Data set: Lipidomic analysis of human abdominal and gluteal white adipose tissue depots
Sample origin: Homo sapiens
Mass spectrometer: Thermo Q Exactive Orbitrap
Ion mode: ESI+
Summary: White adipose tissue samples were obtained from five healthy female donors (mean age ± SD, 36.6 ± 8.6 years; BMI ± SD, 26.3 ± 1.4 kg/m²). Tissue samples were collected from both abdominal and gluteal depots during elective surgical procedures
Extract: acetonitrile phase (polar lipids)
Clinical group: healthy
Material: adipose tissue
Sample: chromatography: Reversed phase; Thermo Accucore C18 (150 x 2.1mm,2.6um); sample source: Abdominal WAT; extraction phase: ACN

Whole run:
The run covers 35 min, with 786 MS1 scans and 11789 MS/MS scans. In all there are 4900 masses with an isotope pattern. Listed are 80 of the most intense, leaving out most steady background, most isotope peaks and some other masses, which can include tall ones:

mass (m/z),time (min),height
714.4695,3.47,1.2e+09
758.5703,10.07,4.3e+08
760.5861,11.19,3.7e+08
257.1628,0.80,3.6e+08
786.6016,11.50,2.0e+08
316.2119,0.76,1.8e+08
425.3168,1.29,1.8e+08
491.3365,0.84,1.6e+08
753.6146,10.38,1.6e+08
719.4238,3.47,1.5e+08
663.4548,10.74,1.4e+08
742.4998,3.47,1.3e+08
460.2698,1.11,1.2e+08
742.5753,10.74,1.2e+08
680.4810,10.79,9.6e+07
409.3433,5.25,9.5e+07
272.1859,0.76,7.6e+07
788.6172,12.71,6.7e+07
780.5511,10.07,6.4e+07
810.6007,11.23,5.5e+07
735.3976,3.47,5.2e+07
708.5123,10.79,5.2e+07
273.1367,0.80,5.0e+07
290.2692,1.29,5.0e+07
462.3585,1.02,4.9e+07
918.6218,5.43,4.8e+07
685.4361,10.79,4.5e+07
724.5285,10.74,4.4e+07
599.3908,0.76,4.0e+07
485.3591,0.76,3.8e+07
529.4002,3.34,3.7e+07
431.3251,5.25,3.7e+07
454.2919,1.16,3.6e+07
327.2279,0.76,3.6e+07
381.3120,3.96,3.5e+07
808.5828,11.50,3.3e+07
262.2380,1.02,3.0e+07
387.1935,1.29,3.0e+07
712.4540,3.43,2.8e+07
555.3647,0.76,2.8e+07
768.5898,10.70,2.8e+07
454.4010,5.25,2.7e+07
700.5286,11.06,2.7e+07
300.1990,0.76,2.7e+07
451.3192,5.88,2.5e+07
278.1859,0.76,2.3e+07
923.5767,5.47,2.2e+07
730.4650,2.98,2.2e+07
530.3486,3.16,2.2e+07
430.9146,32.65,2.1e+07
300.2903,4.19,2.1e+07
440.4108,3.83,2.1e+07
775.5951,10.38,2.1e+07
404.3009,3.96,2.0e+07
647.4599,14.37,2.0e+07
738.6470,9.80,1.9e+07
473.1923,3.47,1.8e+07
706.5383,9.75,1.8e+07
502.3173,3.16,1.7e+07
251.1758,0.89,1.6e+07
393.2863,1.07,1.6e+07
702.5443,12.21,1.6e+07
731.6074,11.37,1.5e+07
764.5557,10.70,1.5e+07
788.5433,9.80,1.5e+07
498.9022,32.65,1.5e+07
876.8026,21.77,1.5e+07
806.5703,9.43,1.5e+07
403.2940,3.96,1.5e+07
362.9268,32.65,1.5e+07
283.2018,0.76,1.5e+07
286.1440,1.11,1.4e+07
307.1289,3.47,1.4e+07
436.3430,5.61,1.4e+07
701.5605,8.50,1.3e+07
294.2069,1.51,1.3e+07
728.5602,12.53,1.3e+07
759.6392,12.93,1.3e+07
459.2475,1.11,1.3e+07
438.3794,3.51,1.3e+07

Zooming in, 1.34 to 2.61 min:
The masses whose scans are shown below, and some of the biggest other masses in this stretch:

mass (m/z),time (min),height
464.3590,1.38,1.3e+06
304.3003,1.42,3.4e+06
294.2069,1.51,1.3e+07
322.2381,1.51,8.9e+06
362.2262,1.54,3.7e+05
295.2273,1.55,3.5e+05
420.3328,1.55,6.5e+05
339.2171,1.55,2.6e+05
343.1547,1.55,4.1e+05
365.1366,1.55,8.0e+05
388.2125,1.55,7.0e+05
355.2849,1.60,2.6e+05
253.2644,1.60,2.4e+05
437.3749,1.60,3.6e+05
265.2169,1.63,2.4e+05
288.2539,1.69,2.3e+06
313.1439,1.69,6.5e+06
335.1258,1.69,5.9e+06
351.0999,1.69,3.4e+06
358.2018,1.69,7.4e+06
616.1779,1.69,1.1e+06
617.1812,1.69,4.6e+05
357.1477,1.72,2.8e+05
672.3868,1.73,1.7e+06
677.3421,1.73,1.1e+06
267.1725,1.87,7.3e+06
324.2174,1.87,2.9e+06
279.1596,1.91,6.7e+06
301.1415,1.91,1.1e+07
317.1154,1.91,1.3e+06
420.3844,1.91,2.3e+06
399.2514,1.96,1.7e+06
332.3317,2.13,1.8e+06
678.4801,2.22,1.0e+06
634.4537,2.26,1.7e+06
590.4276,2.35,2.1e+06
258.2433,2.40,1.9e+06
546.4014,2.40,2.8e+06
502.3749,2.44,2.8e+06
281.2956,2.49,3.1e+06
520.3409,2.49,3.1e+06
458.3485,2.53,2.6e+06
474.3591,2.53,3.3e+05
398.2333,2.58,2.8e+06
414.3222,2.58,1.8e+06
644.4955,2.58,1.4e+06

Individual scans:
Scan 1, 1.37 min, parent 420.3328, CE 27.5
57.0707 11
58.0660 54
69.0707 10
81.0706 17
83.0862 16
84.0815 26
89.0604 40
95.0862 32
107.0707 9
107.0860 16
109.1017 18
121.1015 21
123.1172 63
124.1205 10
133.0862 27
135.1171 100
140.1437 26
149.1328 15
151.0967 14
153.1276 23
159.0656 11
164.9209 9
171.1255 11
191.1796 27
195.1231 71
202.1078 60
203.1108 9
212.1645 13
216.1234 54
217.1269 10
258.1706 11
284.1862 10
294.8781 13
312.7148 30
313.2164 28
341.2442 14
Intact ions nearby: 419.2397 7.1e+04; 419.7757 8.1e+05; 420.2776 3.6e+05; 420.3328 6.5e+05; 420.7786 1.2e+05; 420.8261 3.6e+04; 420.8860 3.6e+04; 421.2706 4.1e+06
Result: Tentative formulas, best first: C22H46NO6+, score 0.82. Under C22H46NO6+: peaks explained: 216.1234 C10H18NO4+, 212.1645 C12H22NO2+, 202.1078 C9H16NO4+, 195.1231 C8H19O5+, 191.1796 C14H23+, 159.0656 C7H11O4+, 153.1276 C10H17O+, 151.0967 C6H15O4+, 149.1328 C11H17+, 135.1171 C10H15+, 123.1172 C9H15+, 121.1015 C9H13+, 109.1017 C8H13+, 107.0860 C8H11+, 107.0707 C4H11O3+, 95.0862 C7H11+, 83.0862 C6H11+, 81.0706 C6H9+, 69.0707 C5H9+, 57.0707 C4H9+. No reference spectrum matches.

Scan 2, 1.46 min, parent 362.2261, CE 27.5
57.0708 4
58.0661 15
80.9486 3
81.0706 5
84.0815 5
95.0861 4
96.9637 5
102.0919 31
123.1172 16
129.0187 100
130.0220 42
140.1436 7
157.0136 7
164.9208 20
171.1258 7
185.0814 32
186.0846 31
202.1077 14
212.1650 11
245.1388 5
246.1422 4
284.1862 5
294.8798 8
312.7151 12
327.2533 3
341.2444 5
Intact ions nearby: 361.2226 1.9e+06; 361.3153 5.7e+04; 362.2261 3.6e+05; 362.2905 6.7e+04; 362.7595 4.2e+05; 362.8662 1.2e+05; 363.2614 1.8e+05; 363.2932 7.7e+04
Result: Composition C18H33O7+; not identified further. The selected precursor is its M+1 isotope peak.

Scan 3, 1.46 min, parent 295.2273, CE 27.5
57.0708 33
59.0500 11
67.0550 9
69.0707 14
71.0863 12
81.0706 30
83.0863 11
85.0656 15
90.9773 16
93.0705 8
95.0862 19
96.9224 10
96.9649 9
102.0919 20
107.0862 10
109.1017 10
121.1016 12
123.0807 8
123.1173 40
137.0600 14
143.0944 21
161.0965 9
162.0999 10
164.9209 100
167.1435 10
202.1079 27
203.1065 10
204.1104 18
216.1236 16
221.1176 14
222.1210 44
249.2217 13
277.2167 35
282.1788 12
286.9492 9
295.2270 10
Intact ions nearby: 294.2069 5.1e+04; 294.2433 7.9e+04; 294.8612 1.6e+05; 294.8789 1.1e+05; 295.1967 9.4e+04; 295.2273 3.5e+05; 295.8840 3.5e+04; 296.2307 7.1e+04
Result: Composition C18H31O3+; not identified further. Much of the strong signal is not assigned to this ion. The spectrum may be mixed.

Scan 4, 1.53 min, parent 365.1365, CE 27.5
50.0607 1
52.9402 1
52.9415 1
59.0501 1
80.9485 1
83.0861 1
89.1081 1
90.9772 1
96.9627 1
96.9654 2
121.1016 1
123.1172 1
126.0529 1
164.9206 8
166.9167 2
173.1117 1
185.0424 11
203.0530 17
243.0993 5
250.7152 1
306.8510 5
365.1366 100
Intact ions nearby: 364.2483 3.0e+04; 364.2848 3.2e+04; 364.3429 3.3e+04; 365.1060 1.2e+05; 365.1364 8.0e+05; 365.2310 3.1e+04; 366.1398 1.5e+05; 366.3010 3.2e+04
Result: Ion formula probably C20H22NaO5+. Another ion of the same compound would help confirm this.

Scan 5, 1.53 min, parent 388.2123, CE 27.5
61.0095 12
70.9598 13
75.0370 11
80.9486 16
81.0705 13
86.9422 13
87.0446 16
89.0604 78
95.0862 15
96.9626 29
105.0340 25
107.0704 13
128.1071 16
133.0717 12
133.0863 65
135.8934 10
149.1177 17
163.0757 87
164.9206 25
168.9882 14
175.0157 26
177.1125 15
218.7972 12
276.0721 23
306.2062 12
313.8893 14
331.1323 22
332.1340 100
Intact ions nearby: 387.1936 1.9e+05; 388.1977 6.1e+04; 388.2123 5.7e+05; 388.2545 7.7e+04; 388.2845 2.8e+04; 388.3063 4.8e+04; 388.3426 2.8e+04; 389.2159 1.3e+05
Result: Ion formula probably C22H30NO5+. This spectrum alone may not be enough to confirm it.

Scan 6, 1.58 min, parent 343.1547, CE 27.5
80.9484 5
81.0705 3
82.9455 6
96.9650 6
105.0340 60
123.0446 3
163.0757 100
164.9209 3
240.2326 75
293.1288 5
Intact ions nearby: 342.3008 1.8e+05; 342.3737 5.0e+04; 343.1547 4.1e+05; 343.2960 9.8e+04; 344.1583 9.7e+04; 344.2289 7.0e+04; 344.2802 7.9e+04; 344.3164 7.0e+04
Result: Ion formula probably C20H23O5+. Another ion of the same compound would help confirm this.
Annotated peaks: 105.0340 C7H5O+; 163.0757 C10H11O2+

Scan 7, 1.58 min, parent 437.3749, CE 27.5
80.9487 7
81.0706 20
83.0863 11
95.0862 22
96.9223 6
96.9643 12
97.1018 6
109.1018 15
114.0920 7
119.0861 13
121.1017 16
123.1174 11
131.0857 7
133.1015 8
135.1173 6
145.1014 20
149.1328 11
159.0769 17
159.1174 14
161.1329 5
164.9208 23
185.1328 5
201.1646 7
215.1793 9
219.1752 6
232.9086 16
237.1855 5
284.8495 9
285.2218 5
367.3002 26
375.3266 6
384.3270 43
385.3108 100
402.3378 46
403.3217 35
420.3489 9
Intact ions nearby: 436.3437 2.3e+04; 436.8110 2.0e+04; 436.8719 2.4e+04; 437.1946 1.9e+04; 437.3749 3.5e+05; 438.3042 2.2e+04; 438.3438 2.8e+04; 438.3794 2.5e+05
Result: Neutral losses: H2O + NH3 to 402.3378. Fragments with one fitting formula: 161.1329 C12H17+, 159.1174 C12H15+, 159.0769 C6H11N2O3+, 149.1328 C11H17+, 145.1014 C11H13+, 135.1173 C10H15+, 133.1015 C10H13+, 131.0857 C10H11+, 123.1174 C9H15+, 121.1017 C9H13+, 119.0861 C9H11+, 114.0920 C6H12NO+, 109.1018 C8H13+, 97.1018 C7H13+, 95.0862 C7H11+, 83.0863 C6H11+, 81.0706 C6H9+. Formula: undetermined. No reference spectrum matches.

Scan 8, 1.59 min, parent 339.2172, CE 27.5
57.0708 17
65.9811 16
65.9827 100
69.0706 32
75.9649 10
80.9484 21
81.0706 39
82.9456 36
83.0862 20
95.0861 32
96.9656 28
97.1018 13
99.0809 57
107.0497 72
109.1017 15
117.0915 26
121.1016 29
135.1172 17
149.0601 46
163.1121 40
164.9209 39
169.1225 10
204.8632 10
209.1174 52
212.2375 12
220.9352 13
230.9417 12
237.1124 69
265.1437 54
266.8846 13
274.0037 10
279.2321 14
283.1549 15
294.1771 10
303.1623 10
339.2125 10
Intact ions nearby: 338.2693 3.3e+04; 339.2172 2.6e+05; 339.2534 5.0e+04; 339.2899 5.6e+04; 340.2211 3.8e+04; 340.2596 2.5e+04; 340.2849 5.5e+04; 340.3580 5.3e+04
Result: Ion formula probably C19H31O5+.
Annotated peaks: 57.0708 C4H9+; 69.0706 C5H9+; 81.0706 C6H9+; 83.0862 C6H11+; 95.0861 C7H11+; 97.1018 C7H13+; 99.0809 C6H11O+; 107.0497 C7H7O+; 109.1017 C8H13+; 117.0915 C6H13O2+; 121.1016 C9H13+; 135.1172 C10H15+; 149.0601 C9H9O2+; 163.1121 C11H15O+; 169.1225 C10H17O2+; 209.1174 C12H17O3+; 237.1124 C13H17O4+; 265.1437 C15H21O4+; 283.1549 C15H23O5+

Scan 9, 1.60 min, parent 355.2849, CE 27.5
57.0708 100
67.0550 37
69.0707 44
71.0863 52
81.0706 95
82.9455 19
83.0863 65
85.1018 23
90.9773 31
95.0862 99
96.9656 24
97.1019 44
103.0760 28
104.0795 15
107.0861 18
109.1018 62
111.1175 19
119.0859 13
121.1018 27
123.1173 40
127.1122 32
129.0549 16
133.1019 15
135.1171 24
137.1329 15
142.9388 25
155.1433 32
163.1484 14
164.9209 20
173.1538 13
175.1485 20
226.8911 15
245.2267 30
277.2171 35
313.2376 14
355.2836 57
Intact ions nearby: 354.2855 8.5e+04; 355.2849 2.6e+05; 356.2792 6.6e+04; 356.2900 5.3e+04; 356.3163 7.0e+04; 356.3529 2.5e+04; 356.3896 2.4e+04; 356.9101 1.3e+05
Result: Neutral losses: C3H6 to 313.2376. Fragments with one fitting formula: 163.1484 C12H19+, 155.1433 C10H19O+, 137.1329 C10H17+, 135.1171 C10H15+, 133.1019 C10H13+, 129.0549 C6H9O3+, 127.1122 C8H15O+, 123.1173 C9H15+, 121.1018 C9H13+, 119.0859 C9H11+, 111.1175 C8H15+, 109.1018 C8H13+, 107.0861 C8H11+, 103.0760 C5H11O2+, 97.1019 C7H13+, 95.0862 C7H11+, 85.1018 C6H13+, 83.0863 C6H11+, 81.0706 C6H9+, 71.0863 C5H11+, 67.0550 C5H7+. Formula: undetermined. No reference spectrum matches.

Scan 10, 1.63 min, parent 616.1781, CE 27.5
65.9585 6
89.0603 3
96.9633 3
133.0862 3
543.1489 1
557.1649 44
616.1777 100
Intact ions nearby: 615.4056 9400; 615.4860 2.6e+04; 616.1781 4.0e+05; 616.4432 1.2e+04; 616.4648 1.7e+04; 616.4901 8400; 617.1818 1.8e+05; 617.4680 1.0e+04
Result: Fragments with one fitting formula: 133.0862 C6H13O3+, 89.0603 C4H9O2+. Tentative formulas, best first: C35H29F3NO4S+, score 0.19. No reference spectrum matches.

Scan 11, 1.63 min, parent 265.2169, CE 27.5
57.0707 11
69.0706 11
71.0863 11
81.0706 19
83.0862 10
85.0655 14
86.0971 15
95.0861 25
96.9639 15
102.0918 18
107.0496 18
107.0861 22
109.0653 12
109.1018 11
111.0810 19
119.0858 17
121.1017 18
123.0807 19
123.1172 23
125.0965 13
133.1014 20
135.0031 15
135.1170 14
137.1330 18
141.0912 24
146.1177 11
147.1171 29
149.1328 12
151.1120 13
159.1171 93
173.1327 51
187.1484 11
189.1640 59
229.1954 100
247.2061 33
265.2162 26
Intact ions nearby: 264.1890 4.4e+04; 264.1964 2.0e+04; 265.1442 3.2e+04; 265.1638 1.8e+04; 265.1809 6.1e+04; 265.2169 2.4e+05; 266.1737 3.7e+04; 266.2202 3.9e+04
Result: Neutral losses: H2O to 247.2061, 2 H2O to 229.1954. Fragments with one fitting formula: 151.1120 C10H15O+, 149.1328 C11H17+, 147.1171 C11H15+, 141.0912 C8H13O2+, 137.1330 C10H17+, 135.1170 C10H15+, 133.1014 C10H13+, 125.0965 C8H13O+, 123.1172 C9H15+, 123.0807 C8H11O+, 121.1017 C9H13+, 119.0858 C9H11+, 111.0810 C7H11O+, 109.1018 C8H13+, 109.0653 C7H9O+, 107.0861 C8H11+, 107.0496 C7H7O+, 95.0861 C7H11+, 86.0971 C5H12N+, 85.0655 C5H9O+, 83.0862 C6H11+, 81.0706 C6H9+, 71.0863 C5H11+, 69.0706 C5H9+. Possible markers: 86.0971 (leucine or isoleucine immonium). Formula: undetermined. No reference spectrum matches.

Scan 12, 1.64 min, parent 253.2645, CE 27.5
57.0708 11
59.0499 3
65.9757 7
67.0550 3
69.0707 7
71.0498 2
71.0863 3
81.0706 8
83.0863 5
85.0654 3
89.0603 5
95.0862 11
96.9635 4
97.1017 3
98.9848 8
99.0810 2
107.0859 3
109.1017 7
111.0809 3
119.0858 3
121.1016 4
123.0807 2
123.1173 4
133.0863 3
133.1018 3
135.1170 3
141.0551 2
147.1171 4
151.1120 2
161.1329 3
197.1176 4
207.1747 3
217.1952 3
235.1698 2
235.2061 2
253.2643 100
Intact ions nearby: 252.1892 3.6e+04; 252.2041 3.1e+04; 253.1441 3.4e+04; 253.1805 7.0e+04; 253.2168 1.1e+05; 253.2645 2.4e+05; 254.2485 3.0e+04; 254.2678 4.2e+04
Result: Fragments with one fitting formula: 123.1173 C9H15+, 109.1017 C8H13+, 97.1017 C7H13+, 95.0862 C7H11+, 83.0863 C6H11+, 81.0706 C6H9+, 71.0863 C5H11+, 69.0707 C5H9+, 67.0550 C5H7+. Formula: undetermined. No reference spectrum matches. The spectrum may be mixed.

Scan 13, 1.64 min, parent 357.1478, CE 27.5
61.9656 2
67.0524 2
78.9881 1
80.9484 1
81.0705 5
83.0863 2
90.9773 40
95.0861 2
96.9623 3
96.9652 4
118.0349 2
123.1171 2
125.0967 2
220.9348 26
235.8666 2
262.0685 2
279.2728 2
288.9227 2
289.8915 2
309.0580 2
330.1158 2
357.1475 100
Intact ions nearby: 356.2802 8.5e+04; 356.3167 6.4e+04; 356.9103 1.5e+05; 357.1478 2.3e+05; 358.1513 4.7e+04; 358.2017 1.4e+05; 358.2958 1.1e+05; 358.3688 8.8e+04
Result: Fragments with one fitting formula: 125.0967 C8H13O+, 123.1171 C9H15+, 95.0861 C7H11+, 83.0863 C6H11+, 81.0705 C6H9+. Formula: undetermined. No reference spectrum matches. The spectrum may be mixed.

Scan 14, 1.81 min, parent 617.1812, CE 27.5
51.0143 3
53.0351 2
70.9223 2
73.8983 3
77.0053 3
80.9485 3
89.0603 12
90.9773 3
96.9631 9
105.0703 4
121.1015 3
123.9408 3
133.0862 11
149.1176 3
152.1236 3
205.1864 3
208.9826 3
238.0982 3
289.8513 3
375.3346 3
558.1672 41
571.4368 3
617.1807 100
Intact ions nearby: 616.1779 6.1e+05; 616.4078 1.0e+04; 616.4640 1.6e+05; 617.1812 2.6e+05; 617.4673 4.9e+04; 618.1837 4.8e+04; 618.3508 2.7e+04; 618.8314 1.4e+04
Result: Fragments with one fitting formula: 149.1176 C7H17O3+, 133.0862 C6H13O3+, 121.1015 C9H13+, 105.0703 C8H9+, 89.0603 C4H9O2+. Possible markers: 133.0862 (polyethylene glycol unit), 89.0603 (polyethylene glycol unit). Formula: undetermined. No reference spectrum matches.

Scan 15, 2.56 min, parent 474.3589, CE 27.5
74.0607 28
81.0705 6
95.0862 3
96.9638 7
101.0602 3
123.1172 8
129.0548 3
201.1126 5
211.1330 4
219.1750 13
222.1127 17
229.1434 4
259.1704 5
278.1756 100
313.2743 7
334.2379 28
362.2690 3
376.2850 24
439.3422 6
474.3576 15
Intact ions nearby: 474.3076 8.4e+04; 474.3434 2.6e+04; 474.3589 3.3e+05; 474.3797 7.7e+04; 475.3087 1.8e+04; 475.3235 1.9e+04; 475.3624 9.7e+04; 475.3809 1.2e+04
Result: Ion formula probably C29H48NO4+. This spectrum alone may not be enough to confirm it.
Annotated peaks: 81.0705 C6H9+; 123.1172 C9H15+; 201.1126 C10H17O4+; 211.1330 C12H19O3+; 219.1750 C15H23O+; 222.1127 C12H16NO3+; 259.1704 C17H23O2+; 278.1756 C16H24NO3+; 313.2743 C19H37O3+; 474.3576 precursor

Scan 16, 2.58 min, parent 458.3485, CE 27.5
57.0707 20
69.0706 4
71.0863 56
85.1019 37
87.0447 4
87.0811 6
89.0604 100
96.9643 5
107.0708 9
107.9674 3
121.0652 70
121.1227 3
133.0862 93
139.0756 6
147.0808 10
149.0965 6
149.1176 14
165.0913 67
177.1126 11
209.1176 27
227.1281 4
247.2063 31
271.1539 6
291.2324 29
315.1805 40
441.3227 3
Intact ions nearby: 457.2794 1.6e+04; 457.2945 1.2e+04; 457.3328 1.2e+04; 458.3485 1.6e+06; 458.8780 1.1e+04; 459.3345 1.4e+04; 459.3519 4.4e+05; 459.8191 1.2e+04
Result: Ion C25H48NO6+, likely [M+NH4]+ of C25H44O6; structure open. Likely class: Benzene and substituted derivatives.
Possible structures for C25H44O6 [M+NH4]+ (probability): CCCCCCC(C)(C)c1ccc(OCCOCCOCCOCCOCCO)cc1, p=28%; CCCCCCCCCc1ccc(OCCOCCOCCOCCOCCO)cc1, p=14%; none of these, p=58%
Annotated peaks: 57.0707 C4H9+; 69.0706 C5H9+; 71.0863 C5H11+; 85.1019 C6H13+; 87.0447 C4H7O2+; 87.0811 C5H11O+; 107.0708 C4H11O3+; 121.0652 C8H9O+; 139.0756 C8H11O2+; 147.0808 C10H11O+; 149.0965 C10H13O+; 149.1176 C7H17O3+; 165.0913 C10H13O2+; 209.1176 C12H17O3+; 227.1281 C12H19O4+; 247.2063 C17H27O+

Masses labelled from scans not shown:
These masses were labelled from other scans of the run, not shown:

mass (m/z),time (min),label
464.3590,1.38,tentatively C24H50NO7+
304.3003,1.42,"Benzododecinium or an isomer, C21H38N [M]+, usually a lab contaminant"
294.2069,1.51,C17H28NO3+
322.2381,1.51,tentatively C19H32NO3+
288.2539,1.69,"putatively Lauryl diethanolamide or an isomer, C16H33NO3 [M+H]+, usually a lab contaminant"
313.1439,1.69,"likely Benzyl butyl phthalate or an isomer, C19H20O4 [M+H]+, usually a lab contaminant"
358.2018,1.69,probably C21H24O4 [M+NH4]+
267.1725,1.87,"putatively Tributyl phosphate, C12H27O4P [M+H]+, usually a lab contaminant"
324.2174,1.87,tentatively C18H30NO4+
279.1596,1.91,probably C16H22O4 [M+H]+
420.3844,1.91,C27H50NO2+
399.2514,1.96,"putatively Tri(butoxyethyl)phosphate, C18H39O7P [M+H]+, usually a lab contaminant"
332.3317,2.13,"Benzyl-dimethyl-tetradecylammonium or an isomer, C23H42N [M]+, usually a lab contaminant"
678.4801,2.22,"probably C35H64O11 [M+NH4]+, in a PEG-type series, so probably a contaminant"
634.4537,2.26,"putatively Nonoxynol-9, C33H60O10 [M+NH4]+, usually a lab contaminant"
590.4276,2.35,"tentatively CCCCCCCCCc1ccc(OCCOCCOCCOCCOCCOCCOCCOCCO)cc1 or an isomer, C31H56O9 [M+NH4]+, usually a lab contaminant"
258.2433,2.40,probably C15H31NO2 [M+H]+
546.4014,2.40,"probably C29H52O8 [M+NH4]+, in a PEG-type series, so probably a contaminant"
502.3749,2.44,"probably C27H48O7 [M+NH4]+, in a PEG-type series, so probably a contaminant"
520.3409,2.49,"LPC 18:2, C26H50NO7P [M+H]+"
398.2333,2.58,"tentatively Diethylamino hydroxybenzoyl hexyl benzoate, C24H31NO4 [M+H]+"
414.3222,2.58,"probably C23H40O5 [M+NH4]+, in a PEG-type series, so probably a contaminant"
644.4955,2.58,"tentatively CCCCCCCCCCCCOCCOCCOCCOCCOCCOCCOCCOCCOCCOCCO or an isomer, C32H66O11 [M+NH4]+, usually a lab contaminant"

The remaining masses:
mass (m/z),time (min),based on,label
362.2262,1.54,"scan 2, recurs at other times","perhaps an isotope peak of C18H33O7+ (perhaps background, or a peak's tail)"
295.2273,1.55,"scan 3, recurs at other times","probably C18H31O3+ (the spectrum may be mixed) (perhaps background, or a peak's tail)"
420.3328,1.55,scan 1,unknown
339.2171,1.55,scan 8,tentatively C19H31O5+
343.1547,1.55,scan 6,tentatively C20H23O5+
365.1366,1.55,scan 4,tentatively C20H22NaO5+
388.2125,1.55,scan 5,tentatively C22H30NO5+
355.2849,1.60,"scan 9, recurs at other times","unknown (perhaps background, or a peak's tail)"
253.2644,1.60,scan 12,unknown
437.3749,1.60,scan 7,unknown
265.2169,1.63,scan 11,unknown
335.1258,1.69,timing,"probably [M+Na]+ of the molecule that gives 313.1439 (likely Benzyl butyl phthalate or an isomer), usually a lab contaminant"
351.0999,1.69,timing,"probably [M+K]+ of the molecule that gives 313.1439 (likely Benzyl butyl phthalate or an isomer), usually a lab contaminant"
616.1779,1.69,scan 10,unknown
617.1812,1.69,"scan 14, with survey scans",probably an isotope peak of 616.1779
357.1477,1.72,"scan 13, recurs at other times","unknown (perhaps background, or a peak's tail)"
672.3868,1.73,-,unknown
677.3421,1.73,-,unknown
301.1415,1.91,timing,probably [M+Na]+ of the molecule that gives 279.1596 (C16H22O4)
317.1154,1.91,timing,probably [M+K]+ of the molecule that gives 279.1596 (C16H22O4)
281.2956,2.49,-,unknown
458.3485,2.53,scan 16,"probably C25H44O6 [M+NH4]+, in a PEG-type series, so probably a contaminant"
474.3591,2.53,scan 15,tentatively C29H48NO4+

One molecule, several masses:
- At 1.69 min, 3 masses probably come from one molecule, likely Benzyl butyl phthalate or an isomer (C19H20O4), usually a lab contaminant: 313.1439 [M+H]+, 335.1258 [M+Na]+ and 351.0999 [M+K]+.
- At 1.91 min, 3 masses probably come from one molecule, C16H22O4: 279.1596 [M+H]+, 301.1415 [M+Na]+ and 317.1154 [M+K]+.